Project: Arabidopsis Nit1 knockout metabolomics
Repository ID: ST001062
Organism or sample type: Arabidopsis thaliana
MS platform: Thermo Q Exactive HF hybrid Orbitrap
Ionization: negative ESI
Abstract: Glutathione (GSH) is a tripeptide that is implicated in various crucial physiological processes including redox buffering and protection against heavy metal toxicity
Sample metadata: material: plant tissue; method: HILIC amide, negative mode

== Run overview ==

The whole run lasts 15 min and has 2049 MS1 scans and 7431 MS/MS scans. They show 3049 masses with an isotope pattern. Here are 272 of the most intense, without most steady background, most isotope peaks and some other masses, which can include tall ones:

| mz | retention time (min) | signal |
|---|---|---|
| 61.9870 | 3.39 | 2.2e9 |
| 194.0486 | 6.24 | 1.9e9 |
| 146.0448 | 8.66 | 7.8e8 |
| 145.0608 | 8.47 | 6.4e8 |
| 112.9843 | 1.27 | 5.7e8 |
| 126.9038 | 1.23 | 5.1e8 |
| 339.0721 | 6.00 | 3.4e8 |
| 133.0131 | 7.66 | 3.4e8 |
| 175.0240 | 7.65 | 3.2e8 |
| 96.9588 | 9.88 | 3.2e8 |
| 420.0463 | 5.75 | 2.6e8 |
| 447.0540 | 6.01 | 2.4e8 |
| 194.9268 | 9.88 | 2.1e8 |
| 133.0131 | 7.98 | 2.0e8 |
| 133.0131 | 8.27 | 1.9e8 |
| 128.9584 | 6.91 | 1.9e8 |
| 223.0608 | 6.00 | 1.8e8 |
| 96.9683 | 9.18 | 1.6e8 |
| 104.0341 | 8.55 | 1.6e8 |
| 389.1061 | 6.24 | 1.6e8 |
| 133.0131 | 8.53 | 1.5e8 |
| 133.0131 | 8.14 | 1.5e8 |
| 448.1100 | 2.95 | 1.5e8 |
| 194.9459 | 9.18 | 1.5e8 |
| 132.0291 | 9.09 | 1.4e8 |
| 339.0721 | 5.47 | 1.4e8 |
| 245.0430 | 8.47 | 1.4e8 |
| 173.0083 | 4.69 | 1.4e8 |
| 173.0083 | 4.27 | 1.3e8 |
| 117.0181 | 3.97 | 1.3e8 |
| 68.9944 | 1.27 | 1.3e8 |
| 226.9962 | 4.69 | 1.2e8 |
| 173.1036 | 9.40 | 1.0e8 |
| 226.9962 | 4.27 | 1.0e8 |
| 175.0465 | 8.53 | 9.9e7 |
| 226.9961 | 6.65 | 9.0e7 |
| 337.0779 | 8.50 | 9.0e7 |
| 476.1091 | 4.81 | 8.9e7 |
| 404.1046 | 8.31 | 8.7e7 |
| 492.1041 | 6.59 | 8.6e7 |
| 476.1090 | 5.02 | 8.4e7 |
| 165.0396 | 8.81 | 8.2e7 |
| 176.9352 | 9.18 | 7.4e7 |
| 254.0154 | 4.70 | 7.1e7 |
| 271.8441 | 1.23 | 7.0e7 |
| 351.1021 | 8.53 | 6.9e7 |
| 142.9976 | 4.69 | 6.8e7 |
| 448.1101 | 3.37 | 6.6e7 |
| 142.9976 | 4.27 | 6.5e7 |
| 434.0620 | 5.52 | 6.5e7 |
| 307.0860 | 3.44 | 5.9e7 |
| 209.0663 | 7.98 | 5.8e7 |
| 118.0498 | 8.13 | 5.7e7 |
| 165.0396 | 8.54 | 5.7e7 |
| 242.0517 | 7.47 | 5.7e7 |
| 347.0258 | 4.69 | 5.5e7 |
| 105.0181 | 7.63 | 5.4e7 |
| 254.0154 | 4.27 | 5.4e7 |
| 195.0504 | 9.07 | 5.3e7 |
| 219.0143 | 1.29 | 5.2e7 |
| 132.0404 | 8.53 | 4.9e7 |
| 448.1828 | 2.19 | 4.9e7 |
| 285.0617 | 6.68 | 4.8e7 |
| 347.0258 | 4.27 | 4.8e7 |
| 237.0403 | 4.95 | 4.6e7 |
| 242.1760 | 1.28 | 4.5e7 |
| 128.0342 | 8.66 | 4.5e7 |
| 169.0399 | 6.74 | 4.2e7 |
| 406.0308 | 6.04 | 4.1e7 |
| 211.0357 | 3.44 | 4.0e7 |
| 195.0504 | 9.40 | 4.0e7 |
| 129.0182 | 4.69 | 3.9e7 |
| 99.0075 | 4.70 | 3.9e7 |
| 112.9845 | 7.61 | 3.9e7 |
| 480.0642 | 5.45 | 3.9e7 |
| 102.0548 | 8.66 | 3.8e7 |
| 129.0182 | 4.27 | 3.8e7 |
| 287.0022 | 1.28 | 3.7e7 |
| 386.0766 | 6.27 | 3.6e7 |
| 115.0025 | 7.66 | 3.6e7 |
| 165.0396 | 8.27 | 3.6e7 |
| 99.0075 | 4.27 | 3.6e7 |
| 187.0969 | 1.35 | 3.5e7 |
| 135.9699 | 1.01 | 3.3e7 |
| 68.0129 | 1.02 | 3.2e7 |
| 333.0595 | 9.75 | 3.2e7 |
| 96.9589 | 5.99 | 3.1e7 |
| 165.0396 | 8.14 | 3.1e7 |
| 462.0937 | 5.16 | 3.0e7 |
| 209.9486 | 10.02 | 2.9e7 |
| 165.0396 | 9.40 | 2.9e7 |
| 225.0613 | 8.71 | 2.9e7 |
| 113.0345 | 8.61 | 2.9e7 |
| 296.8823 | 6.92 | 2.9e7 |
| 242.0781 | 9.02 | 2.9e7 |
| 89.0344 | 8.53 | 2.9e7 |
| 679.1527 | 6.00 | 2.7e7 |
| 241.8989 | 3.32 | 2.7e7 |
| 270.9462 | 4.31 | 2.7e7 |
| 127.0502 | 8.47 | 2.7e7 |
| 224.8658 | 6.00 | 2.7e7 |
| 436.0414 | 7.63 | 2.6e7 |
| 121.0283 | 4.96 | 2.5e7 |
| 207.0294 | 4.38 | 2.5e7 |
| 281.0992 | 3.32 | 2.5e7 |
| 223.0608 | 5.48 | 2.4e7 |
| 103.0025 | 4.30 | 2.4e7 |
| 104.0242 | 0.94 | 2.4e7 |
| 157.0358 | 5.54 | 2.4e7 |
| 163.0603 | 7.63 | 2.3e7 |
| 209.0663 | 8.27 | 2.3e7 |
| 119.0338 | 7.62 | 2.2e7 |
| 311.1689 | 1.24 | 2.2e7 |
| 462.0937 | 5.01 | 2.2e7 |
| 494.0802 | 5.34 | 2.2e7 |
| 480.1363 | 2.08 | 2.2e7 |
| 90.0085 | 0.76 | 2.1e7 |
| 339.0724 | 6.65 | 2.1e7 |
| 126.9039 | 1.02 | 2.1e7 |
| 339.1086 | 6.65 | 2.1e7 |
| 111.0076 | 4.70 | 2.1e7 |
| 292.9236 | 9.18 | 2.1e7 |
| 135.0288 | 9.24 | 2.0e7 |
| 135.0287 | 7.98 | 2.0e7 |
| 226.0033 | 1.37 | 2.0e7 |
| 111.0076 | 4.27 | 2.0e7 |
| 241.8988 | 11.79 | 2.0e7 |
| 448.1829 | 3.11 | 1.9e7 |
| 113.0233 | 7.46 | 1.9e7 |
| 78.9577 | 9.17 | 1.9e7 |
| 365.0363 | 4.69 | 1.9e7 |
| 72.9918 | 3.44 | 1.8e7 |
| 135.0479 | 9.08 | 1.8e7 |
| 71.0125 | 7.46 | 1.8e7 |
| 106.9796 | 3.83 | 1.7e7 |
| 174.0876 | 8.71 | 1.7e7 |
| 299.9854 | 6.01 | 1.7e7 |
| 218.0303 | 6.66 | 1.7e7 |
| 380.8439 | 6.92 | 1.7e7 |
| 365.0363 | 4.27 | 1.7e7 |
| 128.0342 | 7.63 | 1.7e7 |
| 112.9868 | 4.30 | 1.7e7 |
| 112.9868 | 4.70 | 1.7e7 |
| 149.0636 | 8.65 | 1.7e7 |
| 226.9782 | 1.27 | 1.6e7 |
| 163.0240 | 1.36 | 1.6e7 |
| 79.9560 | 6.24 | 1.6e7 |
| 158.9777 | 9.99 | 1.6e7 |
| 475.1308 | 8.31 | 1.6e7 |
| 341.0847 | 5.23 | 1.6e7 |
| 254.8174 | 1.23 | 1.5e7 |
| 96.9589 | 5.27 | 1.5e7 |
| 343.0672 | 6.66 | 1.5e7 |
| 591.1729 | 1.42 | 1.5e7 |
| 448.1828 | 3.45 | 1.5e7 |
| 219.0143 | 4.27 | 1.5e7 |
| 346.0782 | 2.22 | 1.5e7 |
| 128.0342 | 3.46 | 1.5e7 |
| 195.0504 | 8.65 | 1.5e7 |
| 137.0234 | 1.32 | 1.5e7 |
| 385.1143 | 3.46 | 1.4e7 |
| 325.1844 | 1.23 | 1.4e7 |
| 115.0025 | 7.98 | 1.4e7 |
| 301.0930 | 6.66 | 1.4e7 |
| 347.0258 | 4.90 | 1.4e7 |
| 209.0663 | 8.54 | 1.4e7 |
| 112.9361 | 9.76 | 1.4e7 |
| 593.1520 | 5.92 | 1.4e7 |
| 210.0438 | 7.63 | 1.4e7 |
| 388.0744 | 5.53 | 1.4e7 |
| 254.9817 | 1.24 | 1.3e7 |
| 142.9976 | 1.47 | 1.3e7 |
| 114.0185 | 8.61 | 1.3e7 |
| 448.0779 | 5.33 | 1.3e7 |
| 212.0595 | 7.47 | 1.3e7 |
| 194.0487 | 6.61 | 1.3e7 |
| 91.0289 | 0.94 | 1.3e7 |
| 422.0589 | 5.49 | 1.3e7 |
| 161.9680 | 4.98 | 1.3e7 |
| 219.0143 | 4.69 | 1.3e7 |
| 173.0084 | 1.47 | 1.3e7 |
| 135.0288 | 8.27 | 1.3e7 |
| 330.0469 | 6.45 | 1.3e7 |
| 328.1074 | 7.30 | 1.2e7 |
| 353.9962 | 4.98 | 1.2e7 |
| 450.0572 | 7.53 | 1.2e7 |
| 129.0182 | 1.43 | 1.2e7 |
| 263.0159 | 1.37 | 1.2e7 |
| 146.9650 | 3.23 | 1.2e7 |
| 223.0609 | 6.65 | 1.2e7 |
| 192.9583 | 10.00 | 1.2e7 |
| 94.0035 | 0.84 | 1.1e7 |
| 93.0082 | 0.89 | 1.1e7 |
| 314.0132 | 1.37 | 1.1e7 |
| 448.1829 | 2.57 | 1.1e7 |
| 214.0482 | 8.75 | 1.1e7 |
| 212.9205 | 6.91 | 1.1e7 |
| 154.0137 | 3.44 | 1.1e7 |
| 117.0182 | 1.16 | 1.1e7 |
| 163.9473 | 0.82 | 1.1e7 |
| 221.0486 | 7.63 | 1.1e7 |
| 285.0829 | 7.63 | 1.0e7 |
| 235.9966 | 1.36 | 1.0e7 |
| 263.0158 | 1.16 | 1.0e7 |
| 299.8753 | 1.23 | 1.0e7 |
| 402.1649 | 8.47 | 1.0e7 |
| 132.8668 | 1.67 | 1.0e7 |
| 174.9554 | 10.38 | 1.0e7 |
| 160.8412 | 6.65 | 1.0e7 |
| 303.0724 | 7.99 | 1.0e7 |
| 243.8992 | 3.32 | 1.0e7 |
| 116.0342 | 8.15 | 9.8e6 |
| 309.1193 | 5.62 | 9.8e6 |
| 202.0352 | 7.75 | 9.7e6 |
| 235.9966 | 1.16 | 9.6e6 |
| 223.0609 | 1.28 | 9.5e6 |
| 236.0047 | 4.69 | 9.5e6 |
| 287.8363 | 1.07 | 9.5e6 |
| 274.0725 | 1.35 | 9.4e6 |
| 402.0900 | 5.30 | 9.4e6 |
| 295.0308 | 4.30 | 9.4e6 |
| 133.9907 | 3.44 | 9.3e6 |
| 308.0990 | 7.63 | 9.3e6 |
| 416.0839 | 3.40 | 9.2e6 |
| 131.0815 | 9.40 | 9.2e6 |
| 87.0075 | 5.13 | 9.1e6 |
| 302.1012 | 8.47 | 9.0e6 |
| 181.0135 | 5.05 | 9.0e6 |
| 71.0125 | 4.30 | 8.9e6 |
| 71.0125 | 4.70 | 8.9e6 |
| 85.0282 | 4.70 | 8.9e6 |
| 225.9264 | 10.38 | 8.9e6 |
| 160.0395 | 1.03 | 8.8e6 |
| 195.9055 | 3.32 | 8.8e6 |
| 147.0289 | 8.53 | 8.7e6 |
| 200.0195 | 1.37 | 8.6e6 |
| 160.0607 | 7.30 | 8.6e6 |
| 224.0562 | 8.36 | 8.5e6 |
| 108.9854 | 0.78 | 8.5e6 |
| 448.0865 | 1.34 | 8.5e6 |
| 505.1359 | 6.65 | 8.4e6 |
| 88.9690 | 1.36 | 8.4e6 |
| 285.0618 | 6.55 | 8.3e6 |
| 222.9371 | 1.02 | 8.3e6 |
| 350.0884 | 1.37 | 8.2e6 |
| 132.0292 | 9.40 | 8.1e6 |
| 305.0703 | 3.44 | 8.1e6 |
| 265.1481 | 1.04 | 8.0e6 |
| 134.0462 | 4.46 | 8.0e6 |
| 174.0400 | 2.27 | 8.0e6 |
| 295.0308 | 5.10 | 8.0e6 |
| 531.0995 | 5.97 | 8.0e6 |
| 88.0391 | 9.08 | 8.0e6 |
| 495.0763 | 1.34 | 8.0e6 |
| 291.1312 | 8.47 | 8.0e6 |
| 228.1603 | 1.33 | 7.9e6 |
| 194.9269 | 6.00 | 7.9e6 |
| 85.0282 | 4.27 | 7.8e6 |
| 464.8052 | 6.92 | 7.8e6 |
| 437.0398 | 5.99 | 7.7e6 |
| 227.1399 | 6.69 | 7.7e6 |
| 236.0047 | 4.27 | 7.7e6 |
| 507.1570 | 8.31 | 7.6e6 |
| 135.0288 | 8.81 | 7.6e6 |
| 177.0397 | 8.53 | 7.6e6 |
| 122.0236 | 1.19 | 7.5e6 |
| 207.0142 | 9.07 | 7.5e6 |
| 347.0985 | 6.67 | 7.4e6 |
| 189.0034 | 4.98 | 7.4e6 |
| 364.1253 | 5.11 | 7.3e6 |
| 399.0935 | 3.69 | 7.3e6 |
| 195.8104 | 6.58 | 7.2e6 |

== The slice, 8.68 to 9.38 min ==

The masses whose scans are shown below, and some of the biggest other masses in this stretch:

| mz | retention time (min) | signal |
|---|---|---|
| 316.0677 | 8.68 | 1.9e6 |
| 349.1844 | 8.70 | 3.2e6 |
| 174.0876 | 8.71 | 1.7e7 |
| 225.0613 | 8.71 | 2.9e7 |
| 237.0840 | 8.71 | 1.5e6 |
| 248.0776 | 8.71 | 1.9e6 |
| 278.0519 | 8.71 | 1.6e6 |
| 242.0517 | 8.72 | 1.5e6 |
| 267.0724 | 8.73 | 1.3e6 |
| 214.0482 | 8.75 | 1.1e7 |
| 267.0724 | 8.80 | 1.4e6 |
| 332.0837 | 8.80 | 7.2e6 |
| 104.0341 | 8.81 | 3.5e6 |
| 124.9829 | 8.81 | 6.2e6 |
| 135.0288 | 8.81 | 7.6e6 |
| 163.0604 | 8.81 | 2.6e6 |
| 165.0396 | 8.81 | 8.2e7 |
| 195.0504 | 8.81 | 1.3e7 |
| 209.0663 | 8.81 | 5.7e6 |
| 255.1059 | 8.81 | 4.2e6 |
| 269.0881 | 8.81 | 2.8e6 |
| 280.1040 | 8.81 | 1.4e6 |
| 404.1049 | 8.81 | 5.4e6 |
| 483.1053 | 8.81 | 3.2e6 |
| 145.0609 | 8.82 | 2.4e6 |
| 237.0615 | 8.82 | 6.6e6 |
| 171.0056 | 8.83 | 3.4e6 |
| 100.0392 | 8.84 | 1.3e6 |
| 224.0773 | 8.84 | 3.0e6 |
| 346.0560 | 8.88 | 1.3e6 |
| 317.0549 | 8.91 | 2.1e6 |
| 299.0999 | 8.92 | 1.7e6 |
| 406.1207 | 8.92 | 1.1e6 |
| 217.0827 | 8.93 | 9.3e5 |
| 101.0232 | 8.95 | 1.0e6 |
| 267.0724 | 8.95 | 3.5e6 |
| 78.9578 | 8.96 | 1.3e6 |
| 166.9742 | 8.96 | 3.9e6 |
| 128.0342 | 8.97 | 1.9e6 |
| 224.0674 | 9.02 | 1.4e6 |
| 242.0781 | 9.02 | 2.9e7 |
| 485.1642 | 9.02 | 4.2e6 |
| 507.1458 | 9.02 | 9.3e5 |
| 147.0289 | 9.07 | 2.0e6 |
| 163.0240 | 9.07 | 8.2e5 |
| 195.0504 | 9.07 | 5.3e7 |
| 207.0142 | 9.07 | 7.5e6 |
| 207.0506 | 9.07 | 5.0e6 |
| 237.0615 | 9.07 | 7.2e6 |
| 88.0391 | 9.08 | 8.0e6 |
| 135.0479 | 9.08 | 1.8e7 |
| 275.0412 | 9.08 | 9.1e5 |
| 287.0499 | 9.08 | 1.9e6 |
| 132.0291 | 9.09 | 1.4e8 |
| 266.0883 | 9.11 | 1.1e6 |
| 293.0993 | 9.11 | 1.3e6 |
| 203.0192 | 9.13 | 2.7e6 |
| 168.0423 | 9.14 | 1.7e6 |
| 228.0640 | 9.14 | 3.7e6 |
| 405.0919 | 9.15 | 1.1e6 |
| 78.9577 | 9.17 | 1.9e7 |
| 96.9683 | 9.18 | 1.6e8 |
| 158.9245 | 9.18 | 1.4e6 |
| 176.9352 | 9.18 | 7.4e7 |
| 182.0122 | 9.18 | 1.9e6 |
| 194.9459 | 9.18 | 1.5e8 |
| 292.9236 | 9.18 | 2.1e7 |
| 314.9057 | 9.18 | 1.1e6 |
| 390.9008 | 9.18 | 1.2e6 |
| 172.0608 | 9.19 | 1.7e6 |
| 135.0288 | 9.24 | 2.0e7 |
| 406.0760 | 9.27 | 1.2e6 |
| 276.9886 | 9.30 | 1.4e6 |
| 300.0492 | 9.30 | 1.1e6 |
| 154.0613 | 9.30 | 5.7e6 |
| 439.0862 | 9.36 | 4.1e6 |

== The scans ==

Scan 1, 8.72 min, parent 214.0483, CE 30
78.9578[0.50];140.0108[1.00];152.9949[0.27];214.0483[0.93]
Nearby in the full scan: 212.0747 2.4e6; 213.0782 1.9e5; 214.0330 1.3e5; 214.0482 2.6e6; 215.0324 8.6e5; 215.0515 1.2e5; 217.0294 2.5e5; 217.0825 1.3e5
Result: The ion is C5H13NO6P-. Likely class: Glycerophospholipids.
Assigned peaks:
- 214.0483: precursor
- 152.9949: C3H6O5P- loss of C2H7NO
- 140.0108: C2H7NO4P- loss of C3H6O2
- 78.9578: O3P-

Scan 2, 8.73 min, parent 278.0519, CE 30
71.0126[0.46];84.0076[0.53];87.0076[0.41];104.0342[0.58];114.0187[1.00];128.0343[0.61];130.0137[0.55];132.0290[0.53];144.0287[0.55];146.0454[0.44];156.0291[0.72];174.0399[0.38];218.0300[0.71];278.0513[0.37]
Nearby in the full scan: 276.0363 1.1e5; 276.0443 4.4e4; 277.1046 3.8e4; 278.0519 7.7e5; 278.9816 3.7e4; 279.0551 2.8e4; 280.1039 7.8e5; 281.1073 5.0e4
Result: The ion is C9H12NO9-. Likely class: Carboxylic acids and derivatives.
Assigned peaks:
- 278.0513: precursor
- 218.0300: C7H8NO7- loss of C2H4O2
- 174.0399: C6H8NO5-
- 156.0291: C6H6NO4-
- 146.0454: C5H8NO4-
- 144.0287: C5H6NO4-
- 132.0290: C4H6NO4-
- 130.0137: C4H4NO4-
- 128.0343: C5H6NO3-
- 114.0187: C4H4NO3-
- 104.0342: C3H6NO3-
- 87.0076: C3H3O3-
- 84.0076: C3H2NO2-
- 71.0126: C3H3O2-

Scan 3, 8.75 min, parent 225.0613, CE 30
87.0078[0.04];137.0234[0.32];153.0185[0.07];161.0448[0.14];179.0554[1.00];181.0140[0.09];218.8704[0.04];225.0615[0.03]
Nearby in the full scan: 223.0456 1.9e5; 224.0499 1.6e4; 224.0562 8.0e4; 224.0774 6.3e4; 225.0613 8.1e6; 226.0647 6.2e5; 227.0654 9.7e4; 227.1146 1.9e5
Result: The ion is C7H13O8-. Likely class: Organooxygen compounds.
Assigned peaks:
- 225.0615: precursor
- 179.0554: C6H11O6- loss of CH2O2
- 161.0448: C6H9O5- loss of CH2O2 + H2O
- 153.0185: C7H5O4-

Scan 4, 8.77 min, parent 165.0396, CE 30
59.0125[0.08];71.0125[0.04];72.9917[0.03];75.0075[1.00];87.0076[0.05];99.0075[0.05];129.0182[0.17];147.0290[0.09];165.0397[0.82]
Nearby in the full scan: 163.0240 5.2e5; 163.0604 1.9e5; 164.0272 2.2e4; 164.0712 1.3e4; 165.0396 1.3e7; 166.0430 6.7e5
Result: The ion is C5H9O6-. Likely class: Organooxygen compounds.
Assigned peaks:
- 165.0397: precursor
- 147.0290: C5H7O5- loss of H2O
- 129.0182: C5H5O4- loss of 2 H2O
- 99.0075: C4H3O3-
- 87.0076: C3H3O3- loss of C2H6O3
- 75.0075: C2H3O3- loss of C3H6O3
- 59.0125: C2H3O2-

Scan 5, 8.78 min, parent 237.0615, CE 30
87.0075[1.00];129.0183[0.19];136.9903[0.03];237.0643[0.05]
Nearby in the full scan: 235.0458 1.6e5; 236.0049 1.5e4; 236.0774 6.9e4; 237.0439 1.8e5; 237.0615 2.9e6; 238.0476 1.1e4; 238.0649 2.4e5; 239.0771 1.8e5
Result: The ion is C8H13O8-.
Assigned peaks:
- 129.0183: C5H5O4-
- 87.0075: C3H3O3-

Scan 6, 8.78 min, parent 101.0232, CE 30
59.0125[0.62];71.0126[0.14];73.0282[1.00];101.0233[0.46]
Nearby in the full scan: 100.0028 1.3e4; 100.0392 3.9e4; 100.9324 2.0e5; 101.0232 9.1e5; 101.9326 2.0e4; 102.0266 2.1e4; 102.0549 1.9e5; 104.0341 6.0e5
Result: The ion is C4H5O3-.
Assigned peaks:
- 101.0233: precursor
- 73.0282: C3H5O2- loss of CO
- 71.0126: C3H3O2- loss of CH2O
- 59.0125: C2H3O2- loss of C2H2O

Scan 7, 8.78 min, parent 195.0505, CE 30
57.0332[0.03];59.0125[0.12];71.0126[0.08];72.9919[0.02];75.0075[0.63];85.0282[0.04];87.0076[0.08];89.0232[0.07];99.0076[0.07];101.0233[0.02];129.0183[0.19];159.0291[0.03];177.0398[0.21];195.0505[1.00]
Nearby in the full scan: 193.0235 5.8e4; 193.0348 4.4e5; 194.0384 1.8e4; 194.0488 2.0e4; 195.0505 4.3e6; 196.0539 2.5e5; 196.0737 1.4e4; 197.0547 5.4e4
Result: C6H12O7, [M-H]-: Gluconic acid or an isomer (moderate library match). O=C(O)C(O)C(O)C(O)C(O)CO. Compound class: Organic oxygen compounds > Organooxygen compounds.
Assigned peaks:
- 195.0505: precursor
- 177.0398: C6H9O6- loss of H2O
- 159.0291: C6H7O5- loss of 2 H2O
- 129.0183: C5H5O4-
- 99.0076: C4H3O3-
- 89.0232: C3H5O3-
- 87.0076: C3H3O3-
- 85.0282: C4H5O2-
- 75.0075: C2H3O3-
- 72.9919: C2HO3-
- 71.0126: C3H3O2-
- 59.0125: C2H3O2-
- 57.0332: C3H5O-

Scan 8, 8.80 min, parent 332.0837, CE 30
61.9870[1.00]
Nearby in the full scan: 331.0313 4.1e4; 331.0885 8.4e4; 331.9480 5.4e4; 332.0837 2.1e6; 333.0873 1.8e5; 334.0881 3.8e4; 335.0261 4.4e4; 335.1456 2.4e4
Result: The ion is C9H18NO12-.

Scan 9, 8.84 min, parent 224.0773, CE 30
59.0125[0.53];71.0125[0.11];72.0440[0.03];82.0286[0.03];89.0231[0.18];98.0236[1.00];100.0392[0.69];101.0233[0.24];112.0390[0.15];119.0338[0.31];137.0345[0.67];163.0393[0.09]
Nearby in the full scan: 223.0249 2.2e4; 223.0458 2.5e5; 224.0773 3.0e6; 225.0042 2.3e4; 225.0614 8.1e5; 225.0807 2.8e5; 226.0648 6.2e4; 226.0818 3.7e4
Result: C6H13NO5, seen as [M+HCOO]-. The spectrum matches 2-amino-3,4,5,6-tetrahydroxyhexanal, NC(C=O)C(O)C(O)C(O)CO (MSI level 2). (Organic oxygen compounds / Organooxygen compounds).
Assigned peaks:
- 119.0338: C4H7O4- from *C(O)C(O)C(O)CO
- 112.0390: C5H6NO2-
- 101.0233: C4H5O3-
- 100.0392: C4H6NO2-
- 98.0236: C4H4NO2-
- 89.0231: C3H5O3-
- 82.0286: C4H4NO-
- 72.0440: C3H6NO-
- 71.0125: C3H3O2-
- 59.0125: C2H3O2-

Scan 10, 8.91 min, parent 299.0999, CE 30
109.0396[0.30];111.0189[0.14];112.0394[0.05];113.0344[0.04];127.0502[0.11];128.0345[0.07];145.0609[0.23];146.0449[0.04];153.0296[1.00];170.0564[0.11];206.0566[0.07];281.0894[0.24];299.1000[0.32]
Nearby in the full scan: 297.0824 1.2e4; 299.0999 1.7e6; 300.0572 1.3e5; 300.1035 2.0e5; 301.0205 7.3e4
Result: The ion is C11H15N4O6-. Likely class: Carboxylic acids and derivatives.
Assigned peaks:
- 299.1000: precursor
- 206.0566: C9H8N3O3- loss of C2H7NO3
- 170.0564: C6H8N3O3-
- 153.0296: C6H5N2O3-
- 145.0609: C5H9N2O3-
- 128.0345: C5H6NO3-
- 127.0502: C5H7N2O2-
- 112.0394: C5H6NO2-
- 111.0189: C4H3N2O2-
- 109.0396: C5H5N2O-

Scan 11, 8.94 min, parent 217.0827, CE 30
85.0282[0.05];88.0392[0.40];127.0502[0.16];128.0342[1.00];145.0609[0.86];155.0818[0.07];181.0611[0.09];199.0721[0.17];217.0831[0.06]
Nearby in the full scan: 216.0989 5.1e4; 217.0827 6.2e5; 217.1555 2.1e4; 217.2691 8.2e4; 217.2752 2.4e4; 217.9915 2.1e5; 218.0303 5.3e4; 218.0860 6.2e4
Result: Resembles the [M-H]- spectrum of gamma-Glutamylglutamine (NC(=O)CCC(NC(=O)CCC(N)C(=O)O)C(=O)O, m/z 274.1045); the precursor differs by -C2H3NO. That gives C8H14N2O5 ([M-H]-). The formula is firmer than the structure.
Assigned peaks:
- 217.0831: precursor
- 199.0721: C8H11N2O4- loss of H2O
- 181.0611: C8H9N2O3- loss of 2 H2O
- 155.0818: C7H11N2O2- loss of CH2O3
- 145.0609: C5H9N2O3- loss of C3H4O2
- 128.0342: C5H6NO3- loss of C3H7NO2
- 127.0502: C5H7N2O2- loss of C3H6O3
- 88.0392: C3H6NO2-

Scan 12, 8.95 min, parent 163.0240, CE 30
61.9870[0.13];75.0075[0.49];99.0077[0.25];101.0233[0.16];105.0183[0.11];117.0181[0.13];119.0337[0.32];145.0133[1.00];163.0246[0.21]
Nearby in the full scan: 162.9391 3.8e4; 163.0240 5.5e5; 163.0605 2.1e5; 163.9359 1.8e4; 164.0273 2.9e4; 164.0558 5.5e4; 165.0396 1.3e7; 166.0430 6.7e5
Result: The ion is best explained as C5H7O6-.
Assigned peaks:
- 163.0246: precursor
- 145.0133: C5H5O5- loss of H2O
- 119.0337: C4H7O4- loss of CO2
- 117.0181: C4H5O4- loss of CH2O2
- 105.0183: C3H5O4- loss of C2H2O2
- 101.0233: C4H5O3- loss of CH2O3
- 99.0077: C4H3O3- loss of CH2O2 + H2O
- 75.0075: C2H3O3- loss of C3H4O3

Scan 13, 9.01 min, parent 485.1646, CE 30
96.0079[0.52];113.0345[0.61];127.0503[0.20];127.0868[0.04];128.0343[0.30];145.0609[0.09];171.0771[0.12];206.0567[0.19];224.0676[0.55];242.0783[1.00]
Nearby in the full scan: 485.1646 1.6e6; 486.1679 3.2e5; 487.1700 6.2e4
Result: The ion is C18H25N6O10-. Likely class: Carboxylic acids and derivatives.
Assigned peaks:
- 171.0771: C7H11N2O3-
- 145.0609: C5H9N2O3-
- 128.0343: C5H6NO3-
- 127.0868: C6H11N2O-
- 127.0503: C5H7N2O2-
- 113.0345: C4H5N2O2-
- 96.0079: C4H2NO2-

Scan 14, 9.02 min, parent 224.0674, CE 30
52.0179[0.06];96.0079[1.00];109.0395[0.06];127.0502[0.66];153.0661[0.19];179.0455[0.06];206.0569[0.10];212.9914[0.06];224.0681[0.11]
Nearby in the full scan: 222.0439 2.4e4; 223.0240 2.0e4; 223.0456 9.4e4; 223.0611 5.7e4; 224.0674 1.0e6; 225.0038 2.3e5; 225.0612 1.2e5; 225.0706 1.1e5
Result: Comes out with scan 13, which has this ion among its fragments, so it may be a piece broken off in the ion source. From this scan alone: The ion is C9H10N3O4-. Likely class: Carboxylic acids and derivatives.
Assigned peaks:
- 224.0681: precursor
- 179.0455: C8H7N2O3- loss of CH3NO
- 153.0661: C7H9N2O2- loss of C2HNO2
- 127.0502: C5H7N2O2- loss of C4H3NO2
- 109.0395: C5H5N2O-
- 96.0079: C4H2NO2-
- 52.0179: C3H2N-

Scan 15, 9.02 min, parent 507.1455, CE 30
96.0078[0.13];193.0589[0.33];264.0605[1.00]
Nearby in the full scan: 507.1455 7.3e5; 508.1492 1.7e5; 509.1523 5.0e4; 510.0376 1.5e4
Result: The ion is C18H24N6NaO10-. This ion alone may not settle the call.
Assigned peaks:
- 96.0078: C4H2NO2-

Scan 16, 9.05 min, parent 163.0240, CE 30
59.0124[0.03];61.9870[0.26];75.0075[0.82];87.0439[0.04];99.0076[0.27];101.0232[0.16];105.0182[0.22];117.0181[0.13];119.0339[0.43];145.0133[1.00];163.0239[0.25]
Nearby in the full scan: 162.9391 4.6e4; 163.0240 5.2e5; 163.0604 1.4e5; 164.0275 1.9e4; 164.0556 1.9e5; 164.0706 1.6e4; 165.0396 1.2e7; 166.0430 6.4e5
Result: Best ion formula, uncertain: C5H7O6-. This spectrum alone may not be enough to confirm it.
Assigned peaks:
- 163.0239: precursor
- 145.0133: C5H5O5- loss of H2O
- 119.0339: C4H7O4- loss of CO2
- 117.0181: C4H5O4- loss of CH2O2
- 105.0182: C3H5O4- loss of C2H2O2
- 101.0232: C4H5O3- loss of CH2O3
- 99.0076: C4H3O3- loss of CH2O2 + H2O
- 75.0075: C2H3O3- loss of C3H4O3

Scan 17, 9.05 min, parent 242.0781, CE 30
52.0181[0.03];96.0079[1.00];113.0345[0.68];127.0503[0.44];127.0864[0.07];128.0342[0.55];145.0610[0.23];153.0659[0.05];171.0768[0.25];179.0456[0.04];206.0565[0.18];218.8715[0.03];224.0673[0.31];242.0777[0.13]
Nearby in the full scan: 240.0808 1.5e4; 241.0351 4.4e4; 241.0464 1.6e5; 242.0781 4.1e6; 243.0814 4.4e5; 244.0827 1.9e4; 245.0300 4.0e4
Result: [M-H]- of C9H13N3O5, probably gamma-Glutamyl-beta-cyanoalanine, N#CCC(NC(=O)CCC(N)C(=O)O)C(=O)O. Likely class: Carboxylic acids and derivatives.
Possible structures for C9H13N3O5 [M-H]- (probability):
- gamma-Glutamyl-beta-cyanoalanine, N#CCC(NC(=O)CCC(N)C(=O)O)C(=O)O 81%
- none of these 19%
Assigned peaks:
- 242.0777: precursor
- 206.0565: C9H8N3O3- loss of 2 H2O
- 179.0456: C8H7N2O3- loss of CH5NO2
- 171.0768: C7H11N2O3- loss of C2HNO2
- 153.0659: C7H9N2O2- loss of C2H3NO3
- 145.0610: C5H9N2O3- loss of C4H3NO2
- 128.0342: C5H6NO3- from *C(=O)CCC(N)C(=O)O
- 127.0864: C6H11N2O-
- 127.0503: C5H7N2O2-
- 113.0345: C4H5N2O2- from *NC(CC#N)C(=O)O
- 96.0079: C4H2NO2-

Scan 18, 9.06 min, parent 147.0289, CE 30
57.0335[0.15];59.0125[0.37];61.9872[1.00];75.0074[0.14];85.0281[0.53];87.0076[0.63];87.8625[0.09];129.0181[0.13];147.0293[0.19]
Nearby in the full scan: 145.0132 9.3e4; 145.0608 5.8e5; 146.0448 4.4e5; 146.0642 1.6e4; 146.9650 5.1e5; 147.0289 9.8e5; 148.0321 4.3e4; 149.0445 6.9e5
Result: The ion is C5H7O5-.
Assigned peaks:
- 147.0293: precursor
- 129.0181: C5H5O4- loss of H2O
- 87.0076: C3H3O3- loss of C2H4O2
- 85.0281: C4H5O2- loss of CH2O3
- 75.0074: C2H3O3- loss of C3H4O2
- 59.0125: C2H3O2- loss of C3H4O3
- 57.0335: C3H5O- loss of C2H2O4

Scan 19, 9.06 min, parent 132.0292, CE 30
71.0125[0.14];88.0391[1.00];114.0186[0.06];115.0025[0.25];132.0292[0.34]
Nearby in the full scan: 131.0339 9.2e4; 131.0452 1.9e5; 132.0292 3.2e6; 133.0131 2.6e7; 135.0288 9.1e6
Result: [M-H]- of C4H7NO4; best candidate, uncertain: Aspartic acid, NC(CC(=O)O)C(=O)O. Likely class: Carboxylic acids and derivatives.
Possible structures for C4H7NO4 [M-H]- (probability):
- Aspartic acid, NC(CC(=O)O)C(=O)O 55%
- none of these 45%
Assigned peaks:
- 132.0292: precursor
- 115.0025: C4H3O4- loss of NH3
- 114.0186: C4H4NO3- loss of H2O
- 88.0391: C3H6NO2- loss of CO2
- 71.0125: C3H3O2- loss of CH3NO2

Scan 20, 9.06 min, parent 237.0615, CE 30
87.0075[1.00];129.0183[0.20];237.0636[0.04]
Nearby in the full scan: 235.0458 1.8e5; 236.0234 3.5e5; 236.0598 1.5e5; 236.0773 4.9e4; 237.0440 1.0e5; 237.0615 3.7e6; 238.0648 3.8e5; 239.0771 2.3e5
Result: [M-H]- of C8H14O8; best candidate, uncertain: O=C(O)C(=O)CC(O)C(O)C(O)C(O)CO.
Possible structures for C8H14O8 [M-H]- (probability):
- O=C(O)C(=O)CC(O)C(O)C(O)C(O)CO 52%
- 3-Deoxy-manno-oct-2-ulosonic acid, O=C(O)C1(O)CC(O)C(O)C(C(O)CO)O1 26%
- none of these 22%
Assigned peaks:
- 129.0183: C5H5O4-
- 87.0075: C3H3O3-

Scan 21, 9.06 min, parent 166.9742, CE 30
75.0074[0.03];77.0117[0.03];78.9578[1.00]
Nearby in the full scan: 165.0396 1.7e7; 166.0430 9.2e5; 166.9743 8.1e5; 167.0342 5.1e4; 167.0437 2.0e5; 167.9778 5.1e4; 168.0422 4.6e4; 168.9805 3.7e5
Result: Likely formula C3H5O6P ([M-H]-, ion C3H4O6P-). This scan alone may not settle the call.
Possible structures for C3H5O6P [M-H]- (probability):
- Phosphoenolpyruvate, C=C(OP(=O)(O)O)C(=O)O 13%
- Phosphonopyruvate, O=C(O)C(=O)CP(=O)(O)O 3%
- phosphono 2-hydroxyprop-2-enoate, C=C(O)C(=O)OP(=O)(O)O 3%
- 3-phosphonooxyprop-2-enoic acid, O=C(O)C=COP(=O)(O)O 3%
- none of these 78%
Assigned peaks:
- 78.9578: O3P- loss of C3H4O3

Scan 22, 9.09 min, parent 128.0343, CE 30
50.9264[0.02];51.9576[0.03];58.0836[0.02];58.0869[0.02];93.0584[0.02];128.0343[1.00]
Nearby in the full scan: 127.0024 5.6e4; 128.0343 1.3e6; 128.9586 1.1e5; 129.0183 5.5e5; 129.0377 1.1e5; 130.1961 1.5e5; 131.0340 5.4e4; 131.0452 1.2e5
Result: Best ion formula, uncertain: C5H6NO3-. This scan alone may not settle the call.

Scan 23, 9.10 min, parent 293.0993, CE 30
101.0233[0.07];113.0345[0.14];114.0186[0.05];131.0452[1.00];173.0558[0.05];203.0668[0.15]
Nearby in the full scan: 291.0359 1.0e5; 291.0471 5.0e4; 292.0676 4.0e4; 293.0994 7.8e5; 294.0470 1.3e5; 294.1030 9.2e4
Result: Likely formula C10H18N2O8 ([M-H]-, ion C10H17N2O8-).
Possible structures for C10H18N2O8 [M-H]- (probability):
- NC(=O)CC(N)C(=O)OCC1OC(O)C(O)C(O)C1O 8%
- NC(=O)CC(N)C(=O)OCC(=O)C(O)C(O)C(O)CO 6%
- none of these 86%
Assigned peaks:
- 203.0668: C7H11N2O5- loss of C3H6O3
- 173.0558: C6H9N2O4-
- 131.0452: C4H7N2O3-
- 114.0186: C4H4NO3-
- 113.0345: C4H5N2O2-
- 101.0233: C4H5O3-

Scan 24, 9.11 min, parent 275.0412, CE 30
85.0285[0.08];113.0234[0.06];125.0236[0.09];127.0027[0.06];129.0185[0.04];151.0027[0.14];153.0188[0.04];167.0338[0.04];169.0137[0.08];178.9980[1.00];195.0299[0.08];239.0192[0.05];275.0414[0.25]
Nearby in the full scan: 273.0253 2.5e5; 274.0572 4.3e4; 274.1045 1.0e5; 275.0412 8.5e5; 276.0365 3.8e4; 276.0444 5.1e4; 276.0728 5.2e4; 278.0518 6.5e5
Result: Best ion formula, uncertain: C10H11O9-.
Assigned peaks:
- 275.0414: precursor
- 239.0192: C10H7O7- loss of 2 H2O
- 169.0137: C7H5O5-
- 167.0338: C8H7O4-
- 153.0188: C7H5O4-
- 127.0027: C5H3O4-
- 125.0236: C6H5O3-
- 113.0234: C5H5O3-
- 85.0285: C4H5O2-

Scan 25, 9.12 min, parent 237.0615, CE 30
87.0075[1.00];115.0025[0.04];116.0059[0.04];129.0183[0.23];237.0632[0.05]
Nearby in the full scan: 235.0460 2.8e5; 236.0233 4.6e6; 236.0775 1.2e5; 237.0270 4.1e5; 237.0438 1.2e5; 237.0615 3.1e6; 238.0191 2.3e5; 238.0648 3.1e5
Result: [M-H]- of C8H14O8; best candidate, uncertain: O=C(O)C(=O)CC(O)C(O)C(O)C(O)CO.
Possible structures for C8H14O8 [M-H]- (probability):
- O=C(O)C(=O)CC(O)C(O)C(O)C(O)CO 52%
- 3-Deoxy-manno-oct-2-ulosonic acid, O=C(O)C1(O)CC(O)C(O)C(C(O)CO)O1 26%
- none of these 22%
Assigned peaks:
- 129.0183: C5H5O4-
- 115.0025: C4H3O4-
- 87.0075: C3H3O3-

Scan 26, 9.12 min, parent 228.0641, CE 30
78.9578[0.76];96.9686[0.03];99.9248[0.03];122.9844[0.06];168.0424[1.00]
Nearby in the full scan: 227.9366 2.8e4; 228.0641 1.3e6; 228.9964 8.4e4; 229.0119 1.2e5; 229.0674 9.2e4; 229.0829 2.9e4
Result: [M+HCOO]- of C5H14NO4P, probably Phosphocholine, C[N+](C)(C)CCOP(=O)([O-])O.
Possible structures (probability):
- Phosphocholine, C[N+](C)(C)CCOP(=O)([O-])O as [M+HCOO]- 88%
- Demanyl phosphate, CN(C)CCOP(=O)(O)O as [M+CH3COO]- 3%
- none of these 9%
Assigned peaks:
- 168.0424: C4H11NO4P- from *[N+](C)(C)CCOP(=O)([O-])O
- 122.9844: C2H4O4P-
- 78.9578: O3P- metaphosphate

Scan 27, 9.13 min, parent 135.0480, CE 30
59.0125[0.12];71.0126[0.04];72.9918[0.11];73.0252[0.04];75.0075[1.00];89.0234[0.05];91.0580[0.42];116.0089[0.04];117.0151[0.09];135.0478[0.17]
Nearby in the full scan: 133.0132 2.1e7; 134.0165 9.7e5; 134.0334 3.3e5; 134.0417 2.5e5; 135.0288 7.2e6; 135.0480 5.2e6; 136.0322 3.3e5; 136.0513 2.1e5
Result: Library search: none. No formula scored well. Precursor loses CO2 to 91.0580. Fragments with one fitting formula: 59.0125 C2H3O2-. The spectrum may be mixed.

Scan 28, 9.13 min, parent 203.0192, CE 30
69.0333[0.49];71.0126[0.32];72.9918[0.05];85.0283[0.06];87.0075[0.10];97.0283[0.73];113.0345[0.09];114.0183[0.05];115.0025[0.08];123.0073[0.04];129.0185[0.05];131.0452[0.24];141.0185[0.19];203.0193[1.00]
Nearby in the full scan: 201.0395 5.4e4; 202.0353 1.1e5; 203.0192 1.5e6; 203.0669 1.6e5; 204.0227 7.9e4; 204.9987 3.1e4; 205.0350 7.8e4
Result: The ion is C7H7O7-.
Assigned peaks:
- 203.0193: precursor
- 141.0185: C6H5O4- loss of CH2O3
- 129.0185: C5H5O4- loss of C2H2O3
- 115.0025: C4H3O4- loss of C3H4O3
- 97.0283: C5H5O2-
- 87.0075: C3H3O3-
- 85.0283: C4H5O2-
- 72.9918: C2HO3-
- 71.0126: C3H3O2-
- 69.0333: C4H5O-

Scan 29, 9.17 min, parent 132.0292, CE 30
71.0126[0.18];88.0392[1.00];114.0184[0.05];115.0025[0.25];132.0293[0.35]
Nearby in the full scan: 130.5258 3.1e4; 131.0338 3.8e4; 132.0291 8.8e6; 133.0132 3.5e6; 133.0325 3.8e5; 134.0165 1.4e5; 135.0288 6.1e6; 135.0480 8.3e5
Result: [M-H]- of C4H7NO4; best candidate, uncertain: Aspartic acid, NC(CC(=O)O)C(=O)O. Likely class: Carboxylic acids and derivatives.
Possible structures for C4H7NO4 [M-H]- (probability):
- Aspartic acid, NC(CC(=O)O)C(=O)O 55%
- none of these 45%
Assigned peaks:
- 132.0293: precursor
- 115.0025: C4H3O4- loss of NH3
- 114.0184: C4H4NO3- loss of H2O
- 88.0392: C3H6NO2- loss of CO2
- 71.0126: C3H3O2- loss of CH3NO2

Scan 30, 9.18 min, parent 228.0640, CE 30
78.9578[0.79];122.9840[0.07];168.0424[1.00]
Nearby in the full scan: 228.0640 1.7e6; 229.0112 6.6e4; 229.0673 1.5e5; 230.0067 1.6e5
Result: [M+HCOO]- of C5H14NO4P, probably Phosphocholine, C[N+](C)(C)CCOP(=O)([O-])O.
Possible structures (probability):
- Phosphocholine, C[N+](C)(C)CCOP(=O)([O-])O as [M+HCOO]- 88%
- Demanyl phosphate, CN(C)CCOP(=O)(O)O as [M+CH3COO]- 3%
- none of these 9%
Assigned peaks:
- 168.0424: C4H11NO4P- from *[N+](C)(C)CCOP(=O)([O-])O
- 122.9840: C2H4O4P-
- 78.9578: O3P- metaphosphate

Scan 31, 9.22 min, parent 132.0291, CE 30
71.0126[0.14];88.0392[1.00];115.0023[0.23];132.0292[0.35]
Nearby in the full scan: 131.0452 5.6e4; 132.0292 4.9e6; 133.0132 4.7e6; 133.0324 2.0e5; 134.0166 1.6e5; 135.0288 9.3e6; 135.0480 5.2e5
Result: [M-H]- of C4H7NO4; best candidate, uncertain: Aspartic acid, NC(CC(=O)O)C(=O)O. Likely class: Carboxylic acids and derivatives.
Possible structures for C4H7NO4 [M-H]- (probability):
- Aspartic acid, NC(CC(=O)O)C(=O)O 55%
- none of these 45%
Assigned peaks:
- 132.0292: precursor
- 115.0023: C4H3O4- loss of NH3
- 88.0392: C3H6NO2- loss of CO2
- 71.0126: C3H3O2- loss of CH3NO2

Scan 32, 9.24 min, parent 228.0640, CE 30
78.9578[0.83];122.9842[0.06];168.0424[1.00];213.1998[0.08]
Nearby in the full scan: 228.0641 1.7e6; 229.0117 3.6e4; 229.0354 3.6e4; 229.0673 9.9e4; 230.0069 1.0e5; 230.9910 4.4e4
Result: [M+HCOO]- of C5H14NO4P, probably Phosphocholine, C[N+](C)(C)CCOP(=O)([O-])O.
Possible structures (probability):
- Phosphocholine, C[N+](C)(C)CCOP(=O)([O-])O as [M+HCOO]- 88%
- Demanyl phosphate, CN(C)CCOP(=O)(O)O as [M+CH3COO]- 3%
- none of these 9%
Assigned peaks:
- 168.0424: C4H11NO4P- from *[N+](C)(C)CCOP(=O)([O-])O
- 122.9842: C2H4O4P-
- 78.9578: O3P- metaphosphate

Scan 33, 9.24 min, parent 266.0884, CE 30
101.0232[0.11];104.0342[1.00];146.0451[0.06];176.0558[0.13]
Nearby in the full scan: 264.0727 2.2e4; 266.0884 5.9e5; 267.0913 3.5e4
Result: The ion is C9H16NO8-. Likely class: Carboxylic acids and derivatives.
Assigned peaks:
- 176.0558: C6H10NO5- loss of C3H6O3
- 146.0451: C5H8NO4-
- 104.0342: C3H6NO3-
- 101.0232: C4H5O3-

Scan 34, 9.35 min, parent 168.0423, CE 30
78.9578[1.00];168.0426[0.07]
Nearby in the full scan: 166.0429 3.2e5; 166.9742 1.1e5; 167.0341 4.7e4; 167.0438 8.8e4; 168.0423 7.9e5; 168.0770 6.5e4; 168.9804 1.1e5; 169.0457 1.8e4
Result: Likely formula C4H12NO4P ([M-H]-, ion C4H11NO4P-). Likely class: Organic phosphoric acids and derivatives.
Possible structures for C4H12NO4P [M-H]- (probability):
- Demanyl phosphate, CN(C)CCOP(=O)(O)O 41%
- (2-amino-2-methylpropyl) dihydrogen phosphate, CC(C)(N)COP(=O)(O)O 6%
- none of these 53%
Assigned peaks:
- 168.0426: precursor
- 78.9578: O3P- loss of C4H11NO

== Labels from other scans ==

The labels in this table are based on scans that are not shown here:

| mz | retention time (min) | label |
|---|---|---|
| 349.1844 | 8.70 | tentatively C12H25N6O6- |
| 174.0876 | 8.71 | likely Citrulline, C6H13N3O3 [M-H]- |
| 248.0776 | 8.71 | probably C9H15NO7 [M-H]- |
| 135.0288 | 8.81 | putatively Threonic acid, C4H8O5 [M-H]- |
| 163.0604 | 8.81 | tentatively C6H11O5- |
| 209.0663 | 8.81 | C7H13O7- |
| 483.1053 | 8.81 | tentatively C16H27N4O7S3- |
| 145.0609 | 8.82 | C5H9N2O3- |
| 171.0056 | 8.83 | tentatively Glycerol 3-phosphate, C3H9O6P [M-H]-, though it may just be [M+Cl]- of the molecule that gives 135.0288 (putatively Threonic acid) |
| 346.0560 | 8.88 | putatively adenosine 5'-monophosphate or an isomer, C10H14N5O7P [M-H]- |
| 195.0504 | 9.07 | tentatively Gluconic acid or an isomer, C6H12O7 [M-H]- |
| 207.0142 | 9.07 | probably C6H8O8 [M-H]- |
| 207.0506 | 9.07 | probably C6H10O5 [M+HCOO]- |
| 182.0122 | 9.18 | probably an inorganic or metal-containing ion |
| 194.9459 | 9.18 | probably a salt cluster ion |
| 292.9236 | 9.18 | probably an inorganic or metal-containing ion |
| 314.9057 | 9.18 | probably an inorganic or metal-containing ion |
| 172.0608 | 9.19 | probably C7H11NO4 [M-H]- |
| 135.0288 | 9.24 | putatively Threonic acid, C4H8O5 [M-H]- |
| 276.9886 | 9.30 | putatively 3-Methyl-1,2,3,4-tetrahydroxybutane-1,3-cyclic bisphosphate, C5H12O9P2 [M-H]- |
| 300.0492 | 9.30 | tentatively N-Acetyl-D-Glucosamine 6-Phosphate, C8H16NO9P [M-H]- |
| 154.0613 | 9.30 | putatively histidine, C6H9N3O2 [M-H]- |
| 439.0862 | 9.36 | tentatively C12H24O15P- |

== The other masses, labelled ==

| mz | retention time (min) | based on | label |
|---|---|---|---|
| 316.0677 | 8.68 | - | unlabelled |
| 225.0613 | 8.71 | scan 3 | C7H13O8- |
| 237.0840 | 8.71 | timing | probably [M+NO3]- of the molecule that gives 174.0876 (likely Citrulline) |
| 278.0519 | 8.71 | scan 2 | C9H12NO9- |
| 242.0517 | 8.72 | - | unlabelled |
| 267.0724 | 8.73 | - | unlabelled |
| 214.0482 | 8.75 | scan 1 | C5H13NO6P- |
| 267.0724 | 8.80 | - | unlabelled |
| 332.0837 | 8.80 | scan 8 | C9H18NO12- |
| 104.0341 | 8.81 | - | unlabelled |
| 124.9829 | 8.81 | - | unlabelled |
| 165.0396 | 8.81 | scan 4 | C5H9O6- |
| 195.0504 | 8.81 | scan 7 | tentatively Gluconic acid or an isomer, C6H12O7 [M-H]- |
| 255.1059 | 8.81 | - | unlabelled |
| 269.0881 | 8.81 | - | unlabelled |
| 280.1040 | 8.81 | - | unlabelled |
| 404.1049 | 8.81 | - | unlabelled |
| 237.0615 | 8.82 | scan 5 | C8H13O8- |
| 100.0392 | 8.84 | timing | probably an in-source fragment of the molecule that gives 224.0773 (putatively 2-amino-3,4,5,6-tetrahydroxyhexanal) |
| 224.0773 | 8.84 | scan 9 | putatively 2-amino-3,4,5,6-tetrahydroxyhexanal, C6H13NO5 [M+HCOO]- |
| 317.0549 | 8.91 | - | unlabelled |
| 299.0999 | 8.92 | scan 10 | C11H15N4O6- |
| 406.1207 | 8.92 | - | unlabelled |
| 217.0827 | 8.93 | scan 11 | probably C8H14N2O5 [M-H]- |
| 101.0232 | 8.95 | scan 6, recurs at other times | C4H5O3- (perhaps background, or a peak's tail) |
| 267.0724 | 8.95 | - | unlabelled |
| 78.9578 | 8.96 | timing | probably an in-source fragment of the molecule that gives 166.9742 (C3H5O6P) |
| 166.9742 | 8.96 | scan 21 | probably C3H5O6P [M-H]- |
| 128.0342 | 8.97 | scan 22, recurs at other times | tentatively C5H6NO3- (perhaps background, or a peak's tail) |
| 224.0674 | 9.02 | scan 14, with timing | probably [M-H-H2O]- of the molecule that gives 242.0781 (likely gamma-Glutamyl-beta-cyanoalanine) |
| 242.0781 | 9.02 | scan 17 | likely gamma-Glutamyl-beta-cyanoalanine, C9H13N3O5 [M-H]- |
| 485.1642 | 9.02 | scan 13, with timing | probably [2M-H]- of the molecule that gives 242.0781 (likely gamma-Glutamyl-beta-cyanoalanine) |
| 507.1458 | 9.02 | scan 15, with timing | probably [2M+Na-2H]- of the molecule that gives 242.0781 (likely gamma-Glutamyl-beta-cyanoalanine) |
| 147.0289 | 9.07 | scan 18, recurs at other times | C5H7O5- (perhaps background, or a peak's tail) |
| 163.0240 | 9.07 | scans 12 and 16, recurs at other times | C5H7O6- (perhaps background, or a peak's tail) |
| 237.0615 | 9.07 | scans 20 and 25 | tentatively O=C(O)C(=O)CC(O)C(O)C(O)C(O)CO, C8H14O8 [M-H]- |
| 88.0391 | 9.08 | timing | probably an in-source fragment of the molecule that gives 132.0291 (tentatively Aspartic acid) |
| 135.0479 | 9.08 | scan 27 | unlabelled |
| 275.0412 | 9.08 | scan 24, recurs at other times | tentatively C10H11O9- (perhaps background, or a peak's tail) |
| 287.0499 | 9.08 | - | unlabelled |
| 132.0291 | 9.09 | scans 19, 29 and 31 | tentatively Aspartic acid, C4H7NO4 [M-H]- |
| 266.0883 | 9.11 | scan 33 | C9H16NO8- |
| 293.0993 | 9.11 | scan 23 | probably C10H18N2O8 [M-H]- |
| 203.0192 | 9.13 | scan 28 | C7H7O7- |
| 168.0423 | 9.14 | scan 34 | probably C4H12NO4P [M-H]- |
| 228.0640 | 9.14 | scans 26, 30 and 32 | likely Phosphocholine, C5H14NO4P [M+HCOO]- |
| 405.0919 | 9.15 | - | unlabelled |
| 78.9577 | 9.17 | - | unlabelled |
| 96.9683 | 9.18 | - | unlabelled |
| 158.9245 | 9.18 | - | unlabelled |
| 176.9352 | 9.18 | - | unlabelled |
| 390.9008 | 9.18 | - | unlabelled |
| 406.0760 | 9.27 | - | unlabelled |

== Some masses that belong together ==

- At 8.71 min, 2 masses probably come from one molecule, likely Citrulline (C6H13N3O3): 174.0876 [M-H]- and 237.0840 [M+NO3]-.
- At 8.84 min, 2 masses probably come from one molecule, putatively 2-amino-3,4,5,6-tetrahydroxyhexanal (C6H13NO5): 224.0773 [M+HCOO]- and 100.0392 fragment.
- At 8.96 min, 2 masses probably come from one molecule, C3H5O6P: 166.9742 [M-H]- and 78.9578 fragment.
- At 9.02 min, 4 masses probably come from one molecule, likely gamma-Glutamyl-beta-cyanoalanine (C9H13N3O5): 242.0781 [M-H]-, 224.0674 [M-H-H2O]-, 485.1642 [2M-H]- and 507.1458 [2M+Na-2H]-.
- At 9.09 min, 2 masses probably come from one molecule, tentatively Aspartic acid (C4H7NO4): 132.0291 [M-H]- and 88.0391 fragment.